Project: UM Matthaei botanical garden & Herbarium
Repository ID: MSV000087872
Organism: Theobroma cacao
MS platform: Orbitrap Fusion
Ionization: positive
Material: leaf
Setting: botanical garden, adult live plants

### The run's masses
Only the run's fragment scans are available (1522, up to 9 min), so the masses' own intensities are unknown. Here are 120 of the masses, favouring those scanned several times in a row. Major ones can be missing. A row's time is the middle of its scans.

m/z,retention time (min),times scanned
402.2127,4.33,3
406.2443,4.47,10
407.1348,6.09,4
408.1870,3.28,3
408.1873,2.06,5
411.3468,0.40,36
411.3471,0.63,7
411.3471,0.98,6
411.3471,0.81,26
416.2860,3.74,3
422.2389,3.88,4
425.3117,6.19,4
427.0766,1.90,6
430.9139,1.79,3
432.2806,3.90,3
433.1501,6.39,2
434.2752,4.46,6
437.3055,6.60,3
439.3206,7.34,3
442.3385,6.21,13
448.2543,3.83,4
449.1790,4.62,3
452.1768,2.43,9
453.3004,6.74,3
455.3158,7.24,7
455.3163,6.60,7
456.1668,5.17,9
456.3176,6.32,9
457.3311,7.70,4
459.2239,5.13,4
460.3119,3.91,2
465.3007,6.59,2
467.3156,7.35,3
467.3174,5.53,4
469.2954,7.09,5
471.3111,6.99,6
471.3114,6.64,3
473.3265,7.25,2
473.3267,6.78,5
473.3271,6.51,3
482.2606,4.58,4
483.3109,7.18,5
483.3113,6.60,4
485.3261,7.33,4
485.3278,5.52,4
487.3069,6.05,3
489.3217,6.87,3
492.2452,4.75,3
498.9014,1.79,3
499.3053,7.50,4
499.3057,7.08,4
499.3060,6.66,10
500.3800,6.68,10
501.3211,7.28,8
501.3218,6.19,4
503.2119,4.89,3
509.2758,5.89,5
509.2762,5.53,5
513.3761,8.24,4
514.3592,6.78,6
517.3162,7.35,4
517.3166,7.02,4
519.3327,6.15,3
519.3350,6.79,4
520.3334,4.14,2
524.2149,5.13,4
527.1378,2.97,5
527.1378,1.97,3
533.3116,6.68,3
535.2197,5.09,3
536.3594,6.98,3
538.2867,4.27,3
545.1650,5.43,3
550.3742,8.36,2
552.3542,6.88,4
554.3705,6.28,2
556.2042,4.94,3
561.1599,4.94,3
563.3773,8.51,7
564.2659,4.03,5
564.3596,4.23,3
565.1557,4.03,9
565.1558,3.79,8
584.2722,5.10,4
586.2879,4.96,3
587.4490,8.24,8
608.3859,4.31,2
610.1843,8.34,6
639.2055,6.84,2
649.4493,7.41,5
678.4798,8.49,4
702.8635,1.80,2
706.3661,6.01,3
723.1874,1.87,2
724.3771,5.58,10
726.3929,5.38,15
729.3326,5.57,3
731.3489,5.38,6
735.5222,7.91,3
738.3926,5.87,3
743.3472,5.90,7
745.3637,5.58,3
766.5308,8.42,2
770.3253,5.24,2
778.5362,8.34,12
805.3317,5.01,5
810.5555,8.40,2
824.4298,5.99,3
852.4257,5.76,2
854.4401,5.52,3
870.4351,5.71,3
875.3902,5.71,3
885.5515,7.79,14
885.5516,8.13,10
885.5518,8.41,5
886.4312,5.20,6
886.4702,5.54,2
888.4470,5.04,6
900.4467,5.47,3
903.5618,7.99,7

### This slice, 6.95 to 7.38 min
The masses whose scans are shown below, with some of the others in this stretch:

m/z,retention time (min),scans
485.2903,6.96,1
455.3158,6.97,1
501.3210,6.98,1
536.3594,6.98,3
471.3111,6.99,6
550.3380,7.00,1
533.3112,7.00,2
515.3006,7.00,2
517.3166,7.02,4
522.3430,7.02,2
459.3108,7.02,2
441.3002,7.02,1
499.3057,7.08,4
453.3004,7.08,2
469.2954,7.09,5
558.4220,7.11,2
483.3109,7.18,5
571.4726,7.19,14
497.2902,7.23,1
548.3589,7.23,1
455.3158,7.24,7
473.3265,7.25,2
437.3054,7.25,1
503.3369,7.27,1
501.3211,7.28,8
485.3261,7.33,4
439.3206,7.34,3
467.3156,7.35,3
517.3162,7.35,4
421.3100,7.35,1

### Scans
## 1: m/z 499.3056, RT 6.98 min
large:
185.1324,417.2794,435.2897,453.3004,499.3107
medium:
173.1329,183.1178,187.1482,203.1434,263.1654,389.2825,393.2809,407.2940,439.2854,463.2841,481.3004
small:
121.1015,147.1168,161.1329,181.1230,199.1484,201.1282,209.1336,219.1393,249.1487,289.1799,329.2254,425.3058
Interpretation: Neutral losses: 2 H2O to 463.2841, CH2O2 to 453.3004, CH2O2 + H2O to 435.2897. Low-mass fragments fit 173.1329 C13H17+, 161.1329 C12H17+, 147.1168 C11H15+, 121.1015 C9H13+.

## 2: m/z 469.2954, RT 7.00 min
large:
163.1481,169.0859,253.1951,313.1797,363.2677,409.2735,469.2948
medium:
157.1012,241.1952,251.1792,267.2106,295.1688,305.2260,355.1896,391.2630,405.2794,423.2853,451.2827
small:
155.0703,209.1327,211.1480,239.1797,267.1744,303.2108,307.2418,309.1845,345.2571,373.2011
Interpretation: Composition C29H41O5+; not identified further.
Annotated peaks:
  155.0703 C8H11O3+
  157.1012 C12H13+
  163.1481 C12H19+
  169.0859 C9H13O3+
  209.1327 C16H17+
  211.1480 C16H19+
  239.1797 C18H23+
  241.1952 C18H25+
  251.1792 C19H23+
  253.1951 C19H25+
  267.1744 C19H23O+
  267.2106 C20H27+
  295.1688 C20H23O2+
  303.2108 C23H27+
  305.2260 C23H29+
  307.2418 C23H31+
  309.1845 C21H25O2+
  313.1797 C20H25O3+
  345.2571 C26H33+
  363.2677 C26H35O+
  373.2011 C22H29O5+ (loss of C7H12)
  391.2630 C27H35O2+ (loss of C2H6O3)
  405.2794 C28H37O2+ (loss of CH2O2 + H2O)
  409.2735 C27H37O3+ (loss of C2H4O2)
  469.2948 C29H41O5+ (precursor)

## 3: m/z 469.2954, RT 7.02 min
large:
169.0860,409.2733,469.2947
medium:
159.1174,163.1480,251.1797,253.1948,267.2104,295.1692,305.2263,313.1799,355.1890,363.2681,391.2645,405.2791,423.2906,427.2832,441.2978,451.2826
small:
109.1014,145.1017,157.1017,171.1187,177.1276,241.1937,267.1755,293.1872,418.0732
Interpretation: Composition C29H41O5+; not identified further.
Annotated peaks:
  109.1014 C8H13+
  145.1017 C11H13+
  157.1017 C12H13+
  159.1174 C12H15+
  163.1480 C12H19+
  169.0860 C9H13O3+
  177.1276 C12H17O+
  251.1797 C19H23+
  253.1948 C19H25+
  267.1755 C19H23O+
  267.2104 C20H27+
  295.1692 C20H23O2+
  305.2263 C23H29+
  313.1799 C20H25O3+
  363.2681 C26H35O+
  391.2645 C27H35O2+ (loss of C2H6O3)
  405.2791 C28H37O2+ (loss of CH2O2 + H2O)
  409.2733 C27H37O3+ (loss of C2H4O2)
  423.2906 C28H39O3+ (loss of CH2O2)
  469.2947 C29H41O5+ (precursor)

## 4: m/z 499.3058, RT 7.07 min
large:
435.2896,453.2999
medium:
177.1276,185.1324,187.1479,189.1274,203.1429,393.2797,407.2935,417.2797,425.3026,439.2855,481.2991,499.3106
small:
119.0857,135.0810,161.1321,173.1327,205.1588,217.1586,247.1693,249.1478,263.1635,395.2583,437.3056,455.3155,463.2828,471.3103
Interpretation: Composition C30H43O6+; not identified further.
Annotated peaks:
  119.0857 C9H11+
  135.0810 C9H11O+
  161.1321 C12H17+
  173.1327 C13H17+
  177.1276 C12H17O+
  185.1324 C14H17+
  187.1479 C14H19+
  189.1274 C13H17O+
  203.1429 C14H19O+
  205.1588 C14H21O+
  217.1586 C15H21O+
  247.1693 C16H23O2+
  393.2797 C27H37O2+
  395.2583 C26H35O3+
  417.2797 C29H37O2+
  435.2896 C29H39O3+ (loss of CH2O2 + H2O)
  437.3056 C29H41O3+ (loss of CH2O3)
  439.2855 C28H39O4+ (loss of C2H4O2)
  453.2999 C29H41O4+ (loss of CH2O2)
  455.3155 C29H43O4+ (loss of CO2)
  471.3103 C29H43O5+ (loss of CO)
  499.3106 C30H43O6+ (precursor)

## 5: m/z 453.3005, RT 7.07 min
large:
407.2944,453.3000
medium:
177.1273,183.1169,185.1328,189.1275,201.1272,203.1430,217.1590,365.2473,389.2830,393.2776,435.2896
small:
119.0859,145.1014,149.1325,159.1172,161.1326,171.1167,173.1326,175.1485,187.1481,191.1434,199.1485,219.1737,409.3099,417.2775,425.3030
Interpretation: Composition C29H41O4+; not identified further.
Annotated peaks:
  119.0859 C9H11+
  145.1014 C11H13+
  149.1325 C11H17+
  159.1172 C12H15+
  161.1326 C12H17+
  171.1167 C13H15+
  173.1326 C13H17+
  175.1485 C13H19+
  177.1273 C12H17O+
  183.1169 C14H15+
  185.1328 C14H17+
  187.1481 C14H19+
  189.1275 C13H17O+
  191.1434 C13H19O+
  199.1485 C15H19+
  201.1272 C14H17O+
  203.1430 C14H19O+
  217.1590 C15H21O+
  219.1737 C15H23O+
  365.2473 C25H33O2+ (loss of C4H8O2)
  407.2944 C28H39O2+ (loss of CH2O2)
  409.3099 C28H41O2+ (loss of CO2)
  435.2896 C29H39O3+ (loss of H2O)
  453.3000 C29H41O4+ (precursor)

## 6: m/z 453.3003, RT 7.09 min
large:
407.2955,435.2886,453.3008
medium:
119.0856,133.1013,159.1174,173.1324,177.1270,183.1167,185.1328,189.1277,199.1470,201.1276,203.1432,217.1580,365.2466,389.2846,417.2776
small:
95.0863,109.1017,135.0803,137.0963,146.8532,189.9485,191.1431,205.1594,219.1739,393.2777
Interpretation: Composition C29H41O4+; not identified further.
Annotated peaks:
  95.0863 C7H11+
  109.1017 C8H13+
  119.0856 C9H11+
  133.1013 C10H13+
  135.0803 C9H11O+
  137.0963 C9H13O+
  159.1174 C12H15+
  173.1324 C13H17+
  177.1270 C12H17O+
  183.1167 C14H15+
  185.1328 C14H17+
  189.1277 C13H17O+
  191.1431 C13H19O+
  201.1276 C14H17O+
  203.1432 C14H19O+
  205.1594 C14H21O+
  217.1580 C15H21O+
  219.1739 C15H23O+
  389.2846 C28H37O+ (loss of CH2O2 + H2O)
  407.2955 C28H39O2+ (loss of CH2O2)
  435.2886 C29H39O3+ (loss of H2O)
  453.3008 C29H41O4+ (precursor)

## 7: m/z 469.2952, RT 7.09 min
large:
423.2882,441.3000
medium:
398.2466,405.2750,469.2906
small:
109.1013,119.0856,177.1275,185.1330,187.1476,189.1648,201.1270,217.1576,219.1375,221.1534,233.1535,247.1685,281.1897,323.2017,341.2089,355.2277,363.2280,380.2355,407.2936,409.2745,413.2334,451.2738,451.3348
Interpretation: Composition C29H41O5+; not identified further.
Annotated peaks:
  177.1275 C12H17O+
  409.2745 C27H37O3+ (loss of C2H4O2)
  441.3000 C28H41O4+ (loss of CO)
  469.2906 C29H41O5+ (precursor)

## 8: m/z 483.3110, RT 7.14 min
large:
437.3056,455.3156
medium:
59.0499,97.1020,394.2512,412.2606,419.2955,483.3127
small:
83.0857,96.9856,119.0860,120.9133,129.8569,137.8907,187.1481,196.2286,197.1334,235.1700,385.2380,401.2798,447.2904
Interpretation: Composition C30H43O5+; not identified further.
Annotated peaks:
  59.0499 C3H7O+
  83.0857 C6H11+
  97.1020 C7H13+
  119.0860 C9H11+
  187.1481 C14H19+
  197.1334 C15H17+
  235.1700 C15H23O2+
  385.2380 C24H33O4+ (loss of C6H10O)
  394.2512 C26H34O3+•
  412.2606 C26H36O4+•
  419.2955 C29H39O2+ (loss of CH2O2 + H2O)
  437.3056 C29H41O3+ (loss of CH2O2)
  447.2904 C30H39O3+ (loss of 2 H2O)
  455.3156 C29H43O4+ (loss of CO)
  483.3127 C30H43O5+ (precursor)

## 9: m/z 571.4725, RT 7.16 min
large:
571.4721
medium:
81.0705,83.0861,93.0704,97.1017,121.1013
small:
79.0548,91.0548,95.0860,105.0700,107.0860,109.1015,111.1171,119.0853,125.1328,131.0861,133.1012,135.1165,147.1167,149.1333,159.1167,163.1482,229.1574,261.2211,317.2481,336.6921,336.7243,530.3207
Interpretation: Composition C37H63O4+; not identified further. Class: Glycerolipids.
Annotated peaks:
  79.0548 C6H7+
  81.0705 C6H9+
  83.0861 C6H11+
  91.0548 C7H7+
  93.0704 C7H9+
  95.0860 C7H11+
  97.1017 C7H13+
  105.0700 C8H9+
  107.0860 C8H11+
  109.1015 C8H13+
  111.1171 C8H15+
  119.0853 C9H11+
  121.1013 C9H13+
  125.1328 C9H17+
  131.0861 C10H11+
  133.1012 C10H13+
  135.1165 C10H15+
  147.1167 C11H15+
  149.1333 C11H17+
  159.1167 C12H15+
  163.1482 C12H19+
  261.2211 C18H29O+
  317.2481 C21H33O2+
  571.4721 C37H63O4+ (precursor)

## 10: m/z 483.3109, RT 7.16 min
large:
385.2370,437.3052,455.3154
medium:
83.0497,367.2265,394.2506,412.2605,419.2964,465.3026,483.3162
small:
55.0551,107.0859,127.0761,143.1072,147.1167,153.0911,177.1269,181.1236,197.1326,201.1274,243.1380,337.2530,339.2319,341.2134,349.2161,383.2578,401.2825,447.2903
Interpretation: Composition C30H43O5+; not identified further.
Annotated peaks:
  83.0497 C5H7O+
  143.1072 C8H15O2+
  177.1269 C12H17O+
  201.1274 C14H17O+
  243.1380 C16H19O2+
  339.2319 C23H31O2+
  349.2161 C24H29O2+
  367.2265 C24H31O3+
  383.2578 C25H35O3+
  385.2370 C24H33O4+ (loss of C6H10O)
  394.2506 C26H34O3+•
  412.2605 C26H36O4+•
  437.3052 C29H41O3+ (loss of CH2O2)
  447.2903 C30H39O3+ (loss of 2 H2O)
  455.3154 C29H43O4+ (loss of CO)
  483.3162 C30H43O5+ (precursor)

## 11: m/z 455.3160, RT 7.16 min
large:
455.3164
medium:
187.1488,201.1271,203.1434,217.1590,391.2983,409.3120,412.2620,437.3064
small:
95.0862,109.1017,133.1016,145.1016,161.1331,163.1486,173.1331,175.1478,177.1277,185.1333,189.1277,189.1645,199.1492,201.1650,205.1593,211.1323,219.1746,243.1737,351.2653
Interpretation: Composition C29H43O4+; not identified further.
Annotated peaks:
  95.0862 C7H11+
  109.1017 C8H13+
  133.1016 C10H13+
  145.1016 C11H13+
  161.1331 C12H17+
  163.1486 C12H19+
  173.1331 C13H17+
  175.1478 C13H19+
  177.1277 C12H17O+
  185.1333 C14H17+
  187.1488 C14H19+
  189.1277 C13H17O+
  189.1645 C14H21+
  199.1492 C15H19+
  201.1271 C14H17O+
  201.1650 C15H21+
  203.1434 C14H19O+
  205.1593 C14H21O+
  211.1323 C12H19O3+
  217.1590 C15H21O+
  219.1746 C15H23O+
  243.1737 C17H23O+
  409.3120 C28H41O2+ (loss of CH2O2)
  412.2620 C26H36O4+•
  437.3064 C29H41O3+ (loss of H2O)
  455.3164 C29H43O4+ (precursor)

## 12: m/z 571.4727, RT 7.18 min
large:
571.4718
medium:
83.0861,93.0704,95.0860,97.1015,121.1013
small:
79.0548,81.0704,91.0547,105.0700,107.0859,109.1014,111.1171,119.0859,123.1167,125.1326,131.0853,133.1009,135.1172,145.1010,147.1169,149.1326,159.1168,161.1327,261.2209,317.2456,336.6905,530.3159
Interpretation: Composition C37H63O4+; not identified further. Class: Glycerolipids.
Annotated peaks:
  79.0548 C6H7+
  81.0704 C6H9+
  83.0861 C6H11+
  91.0547 C7H7+
  93.0704 C7H9+
  95.0860 C7H11+
  97.1015 C7H13+
  105.0700 C8H9+
  107.0859 C8H11+
  109.1014 C8H13+
  111.1171 C8H15+
  119.0859 C9H11+
  121.1013 C9H13+
  123.1167 C9H15+
  125.1326 C9H17+
  131.0853 C10H11+
  133.1009 C10H13+
  135.1172 C10H15+
  145.1010 C11H13+
  147.1169 C11H15+
  149.1326 C11H17+
  159.1168 C12H15+
  161.1327 C12H17+
  261.2209 C18H29O+
  571.4718 C37H63O4+ (precursor)

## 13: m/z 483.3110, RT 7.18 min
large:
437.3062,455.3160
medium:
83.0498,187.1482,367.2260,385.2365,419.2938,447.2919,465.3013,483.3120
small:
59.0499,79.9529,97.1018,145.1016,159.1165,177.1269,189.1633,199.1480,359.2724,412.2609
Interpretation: Composition C30H43O5+; not identified further.
Annotated peaks:
  59.0499 C3H7O+
  83.0498 C5H7O+
  97.1018 C7H13+
  145.1016 C11H13+
  159.1165 C12H15+
  177.1269 C12H17O+
  187.1482 C14H19+
  189.1633 C14H21+
  199.1480 C15H19+
  367.2260 C24H31O3+
  419.2938 C29H39O2+ (loss of CH2O2 + H2O)
  437.3062 C29H41O3+ (loss of CH2O2)
  455.3160 C29H43O4+ (loss of CO)
  465.3013 C30H41O4+ (loss of H2O)
  483.3120 C30H43O5+ (precursor)

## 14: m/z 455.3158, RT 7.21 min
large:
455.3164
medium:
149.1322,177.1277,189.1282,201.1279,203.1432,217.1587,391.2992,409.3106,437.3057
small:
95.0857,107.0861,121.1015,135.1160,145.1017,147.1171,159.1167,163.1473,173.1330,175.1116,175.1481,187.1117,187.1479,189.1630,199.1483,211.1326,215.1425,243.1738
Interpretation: Composition C29H43O4+; not identified further.
Annotated peaks:
  95.0857 C7H11+
  107.0861 C8H11+
  121.1015 C9H13+
  145.1017 C11H13+
  147.1171 C11H15+
  149.1322 C11H17+
  159.1167 C12H15+
  163.1473 C12H19+
  173.1330 C13H17+
  175.1116 C12H15O+
  175.1481 C13H19+
  177.1277 C12H17O+
  187.1117 C13H15O+
  187.1479 C14H19+
  189.1282 C13H17O+
  199.1483 C15H19+
  201.1279 C14H17O+
  203.1432 C14H19O+
  211.1326 C12H19O3+
  215.1425 C15H19O+
  217.1587 C15H21O+
  243.1738 C17H23O+
  391.2992 C28H39O+ (loss of CH2O2 + H2O)
  409.3106 C28H41O2+ (loss of CH2O2)
  437.3057 C29H41O3+ (loss of H2O)
  455.3164 C29H43O4+ (precursor)

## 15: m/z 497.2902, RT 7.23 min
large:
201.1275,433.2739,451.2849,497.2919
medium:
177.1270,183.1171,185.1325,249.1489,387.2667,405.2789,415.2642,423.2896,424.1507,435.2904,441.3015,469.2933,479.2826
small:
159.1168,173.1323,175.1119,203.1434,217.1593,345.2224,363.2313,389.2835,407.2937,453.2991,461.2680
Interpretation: Composition C30H41O6+; not identified further.
Annotated peaks:
  159.1168 C12H15+
  173.1323 C13H17+
  175.1119 C12H15O+
  177.1270 C12H17O+
  183.1171 C14H15+
  185.1325 C14H17+
  201.1275 C14H17O+
  203.1434 C14H19O+
  217.1593 C15H21O+
  249.1489 C15H21O3+
  345.2224 C25H29O+
  363.2313 C25H31O2+
  389.2835 C28H37O+
  405.2789 C28H37O2+ (loss of C2H4O4)
  407.2937 C28H39O2+ (loss of C2H2O4)
  415.2642 C29H35O2+
  423.2896 C28H39O3+ (loss of C2H2O3)
  433.2739 C29H37O3+ (loss of CH2O2 + H2O)
  435.2904 C29H39O3+ (loss of CH2O3)
  441.3015 C28H41O4+ (loss of C2O2)
  451.2849 C29H39O4+ (loss of CH2O2)
  453.2991 C29H41O4+ (loss of CO2)
  461.2680 C30H37O4+ (loss of 2 H2O)
  497.2919 C30H41O6+ (precursor)

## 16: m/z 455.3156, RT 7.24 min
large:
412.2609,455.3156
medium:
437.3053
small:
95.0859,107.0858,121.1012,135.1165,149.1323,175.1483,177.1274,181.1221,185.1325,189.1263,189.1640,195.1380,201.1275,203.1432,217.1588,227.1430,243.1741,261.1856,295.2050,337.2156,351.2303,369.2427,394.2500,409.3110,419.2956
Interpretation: Composition C29H43O4+; not identified further.
Annotated peaks:
  121.1012 C9H13+
  135.1165 C10H15+
  149.1323 C11H17+
  175.1483 C13H19+
  177.1274 C12H17O+
  181.1221 C11H17O2+
  195.1380 C12H19O2+
  201.1275 C14H17O+
  203.1432 C14H19O+
  217.1588 C15H21O+
  227.1430 C16H19O+
  243.1741 C17H23O+
  261.1856 C17H25O2+
  337.2156 C23H29O2+
  369.2427 C24H33O3+ (loss of C5H10O)
  394.2500 C26H34O3+•
  409.3110 C28H41O2+ (loss of CH2O2)
  412.2609 C26H36O4+•
  419.2956 C29H39O2+ (loss of 2 H2O)
  437.3053 C29H41O3+ (loss of H2O)
  455.3156 C29H43O4+ (precursor)

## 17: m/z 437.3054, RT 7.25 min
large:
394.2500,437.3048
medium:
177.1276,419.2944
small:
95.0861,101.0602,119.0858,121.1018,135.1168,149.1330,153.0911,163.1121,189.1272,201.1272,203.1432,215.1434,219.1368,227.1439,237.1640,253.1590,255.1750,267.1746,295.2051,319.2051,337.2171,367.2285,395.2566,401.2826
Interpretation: Best ion formula, uncertain: C29H41O3+.
Annotated peaks:
  101.0602 C5H9O2+
  149.1330 C11H17+
  163.1121 C11H15O+
  177.1276 C12H17O+
  201.1272 C14H17O+
  215.1434 C15H19O+
  253.1590 C18H21O+
  255.1750 C18H23O+
  295.2051 C21H27O+
  337.2171 C23H29O2+
  394.2500 C26H34O3+•
  419.2944 C29H39O2+ (loss of H2O)
  437.3048 C29H41O3+ (precursor)

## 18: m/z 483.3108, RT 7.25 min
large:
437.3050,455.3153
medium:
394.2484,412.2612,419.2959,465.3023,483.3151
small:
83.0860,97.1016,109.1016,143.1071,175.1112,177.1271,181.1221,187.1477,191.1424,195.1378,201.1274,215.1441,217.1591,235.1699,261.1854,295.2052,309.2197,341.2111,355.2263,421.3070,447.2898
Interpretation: Composition C30H43O5+; not identified further.
Annotated peaks:
  97.1016 C7H13+
  177.1271 C12H17O+
  195.1378 C12H19O2+
  201.1274 C14H17O+
  412.2612 C26H36O4+•
  419.2959 C29H39O2+ (loss of CH2O2 + H2O)
  437.3050 C29H41O3+ (loss of CH2O2)
  447.2898 C30H39O3+ (loss of 2 H2O)
  455.3153 C29H43O4+ (loss of CO)
  483.3151 C30H43O5+ (precursor)

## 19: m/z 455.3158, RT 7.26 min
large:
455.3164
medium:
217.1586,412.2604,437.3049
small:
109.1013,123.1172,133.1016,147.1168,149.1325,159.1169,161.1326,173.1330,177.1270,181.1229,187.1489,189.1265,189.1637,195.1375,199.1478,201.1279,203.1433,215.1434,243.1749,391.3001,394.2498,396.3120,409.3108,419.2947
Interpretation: Composition C29H43O4+; not identified further.
Annotated peaks:
  109.1013 C8H13+
  123.1172 C9H15+
  133.1016 C10H13+
  147.1168 C11H15+
  149.1325 C11H17+
  159.1169 C12H15+
  161.1326 C12H17+
  173.1330 C13H17+
  177.1270 C12H17O+
  181.1229 C11H17O2+
  187.1489 C14H19+
  189.1637 C14H21+
  195.1375 C12H19O2+
  199.1478 C15H19+
  201.1279 C14H17O+
  203.1433 C14H19O+
  215.1434 C15H19O+
  217.1586 C15H21O+
  243.1749 C17H23O+
  391.3001 C28H39O+ (loss of CH2O2 + H2O)
  409.3108 C28H41O2+ (loss of CH2O2)
  412.2604 C26H36O4+•
  419.2947 C29H39O2+ (loss of 2 H2O)
  437.3049 C29H41O3+ (loss of H2O)
  455.3164 C29H43O4+ (precursor)

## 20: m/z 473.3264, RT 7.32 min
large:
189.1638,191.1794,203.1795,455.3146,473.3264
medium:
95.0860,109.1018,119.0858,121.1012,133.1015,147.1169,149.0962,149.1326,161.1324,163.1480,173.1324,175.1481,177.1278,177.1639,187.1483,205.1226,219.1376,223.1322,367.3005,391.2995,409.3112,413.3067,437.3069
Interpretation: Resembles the [M+H]+ spectrum of Platanic acid (CC(=O)C1CCC2(C(=O)O)CCC3(C)C(CCC4C5(C)CCC(O)C(C)(C)C5CCC43C)C12, m/z 459.3469); the precursor differs by +O -H2. That gives C29H44O5 ([M+H]+). The formula is firmer than the structure.
Annotated peaks:
  95.0860 C7H11+
  109.1018 C8H13+
  119.0858 C9H11+
  121.1012 C9H13+
  133.1015 C10H13+
  147.1169 C11H15+
  149.0962 C10H13O+
  149.1326 C11H17+
  161.1324 C12H17+
  163.1480 C12H19+
  173.1324 C13H17+
  175.1481 C13H19+
  177.1278 C12H17O+
  177.1639 C13H21+
  187.1483 C14H19+
  189.1638 C14H21+
  191.1794 C14H23+
  203.1795 C15H23+
  205.1226 C13H17O2+
  219.1376 C14H19O2+
  391.2995 C28H39O+
  409.3112 C28H41O2+ (loss of CH2O2 + H2O)
  437.3069 C29H41O3+ (loss of 2 H2O)
  455.3146 C29H43O4+ (loss of H2O)
  473.3264 C29H45O5+ (precursor)

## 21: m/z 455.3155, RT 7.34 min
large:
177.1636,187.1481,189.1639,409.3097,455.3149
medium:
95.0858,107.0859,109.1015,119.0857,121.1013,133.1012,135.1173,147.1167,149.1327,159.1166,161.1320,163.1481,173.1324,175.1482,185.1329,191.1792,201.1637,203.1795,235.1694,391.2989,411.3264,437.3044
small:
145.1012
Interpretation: Appears at about the same time as scan 20, and the two masses fit one molecule, C29H44O5, as [M+H]+ there and [M+H-H2O]+ here. The ion is then C29H43O4+.
Annotated peaks:
  95.0858 C7H11+
  107.0859 C8H11+
  109.1015 C8H13+
  119.0857 C9H11+
  121.1013 C9H13+
  133.1012 C10H13+
  135.1173 C10H15+
  145.1012 C11H13+
  147.1167 C11H15+
  149.1327 C11H17+
  159.1166 C12H15+
  161.1320 C12H17+
  163.1481 C12H19+
  173.1324 C13H17+
  175.1482 C13H19+
  177.1636 C13H21+
  185.1329 C14H17+
  187.1481 C14H19+
  189.1639 C14H21+
  191.1792 C14H23+
  201.1637 C15H21+
  203.1795 C15H23+
  391.2989 C28H39O+ (loss of CH2O2 + H2O)
  409.3097 C28H41O2+ (loss of CH2O2)
  437.3044 C29H41O3+ (loss of H2O)
  455.3149 C29H43O4+ (precursor)

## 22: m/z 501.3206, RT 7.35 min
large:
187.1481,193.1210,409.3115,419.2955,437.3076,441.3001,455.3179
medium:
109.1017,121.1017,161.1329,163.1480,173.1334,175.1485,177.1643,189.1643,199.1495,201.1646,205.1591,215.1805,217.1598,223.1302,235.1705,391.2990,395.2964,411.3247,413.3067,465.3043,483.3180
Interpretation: C30H45O6+; most likely C30H44O6 as [M+H]+. No structure assigned.
Annotated peaks:
  109.1017 C8H13+
  121.1017 C9H13+
  161.1329 C12H17+
  163.1480 C12H19+
  173.1334 C13H17+
  175.1485 C13H19+
  177.1643 C13H21+
  187.1481 C14H19+
  189.1643 C14H21+
  201.1646 C15H21+
  205.1591 C14H21O+
  215.1805 C16H23+
  217.1598 C15H21O+
  235.1705 C15H23O2+
  391.2990 C28H39O+
  409.3115 C28H41O2+ (loss of C2H4O4)
  413.3067 C27H41O3+ (loss of C3H4O3)
  419.2955 C29H39O2+
  441.3001 C28H41O4+ (loss of C2H4O2)

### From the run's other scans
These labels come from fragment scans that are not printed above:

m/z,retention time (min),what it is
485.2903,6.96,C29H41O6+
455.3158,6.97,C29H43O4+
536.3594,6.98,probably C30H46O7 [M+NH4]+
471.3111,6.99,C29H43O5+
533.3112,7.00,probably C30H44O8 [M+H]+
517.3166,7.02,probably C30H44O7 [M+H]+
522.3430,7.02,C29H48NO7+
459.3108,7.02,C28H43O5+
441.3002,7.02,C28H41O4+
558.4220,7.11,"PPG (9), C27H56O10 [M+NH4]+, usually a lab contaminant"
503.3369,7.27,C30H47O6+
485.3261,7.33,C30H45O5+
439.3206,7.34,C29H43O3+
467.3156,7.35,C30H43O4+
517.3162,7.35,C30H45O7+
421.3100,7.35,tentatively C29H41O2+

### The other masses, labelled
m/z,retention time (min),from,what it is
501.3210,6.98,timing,probably [M+H-H2O]+ of the molecule that gives 536.3594 (C30H46O7)
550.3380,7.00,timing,probably [M+NH4]+ of the molecule that gives 533.3112 (C30H44O8)
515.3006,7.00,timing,probably [M+H-H2O]+ of the molecule that gives 533.3112 (C30H44O8)
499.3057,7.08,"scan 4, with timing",probably [M+H-H2O]+ of the molecule that gives 517.3166 (C30H44O7)
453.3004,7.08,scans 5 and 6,C29H41O4+
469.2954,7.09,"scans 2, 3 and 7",C29H41O5+
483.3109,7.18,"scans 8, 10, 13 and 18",C30H43O5+
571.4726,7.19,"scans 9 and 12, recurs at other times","C37H63O4+ (perhaps background, or a peak's tail)"
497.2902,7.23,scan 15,C30H41O6+
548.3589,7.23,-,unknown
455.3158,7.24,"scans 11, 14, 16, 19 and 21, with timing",probably [M+H-H2O]+ of the molecule that gives 473.3265 (C29H44O5)
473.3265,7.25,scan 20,probably C29H44O5 [M+H]+
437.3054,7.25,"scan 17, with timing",probably [M+H-2H2O]+ of the molecule that gives 473.3265 (C29H44O5)
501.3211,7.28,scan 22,probably C30H44O6 [M+H]+

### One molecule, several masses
- At 6.98 min, 2 masses probably come from one molecule, C30H46O7: 536.3594 [M+NH4]+ and 501.3210 [M+H-H2O]+.
- At 7.00 min, 3 masses probably come from one molecule, C30H44O8: 533.3112 [M+H]+, 550.3380 [M+NH4]+ and 515.3006 [M+H-H2O]+.
- At 7.02 min, 2 masses probably come from one molecule, C30H44O7: 517.3166 [M+H]+ and 499.3057 [M+H-H2O]+.
- At 7.25 min, 3 masses probably come from one molecule, C29H44O5: 473.3265 [M+H]+, 455.3158 [M+H-H2O]+ and 437.3054 [M+H-2H2O]+.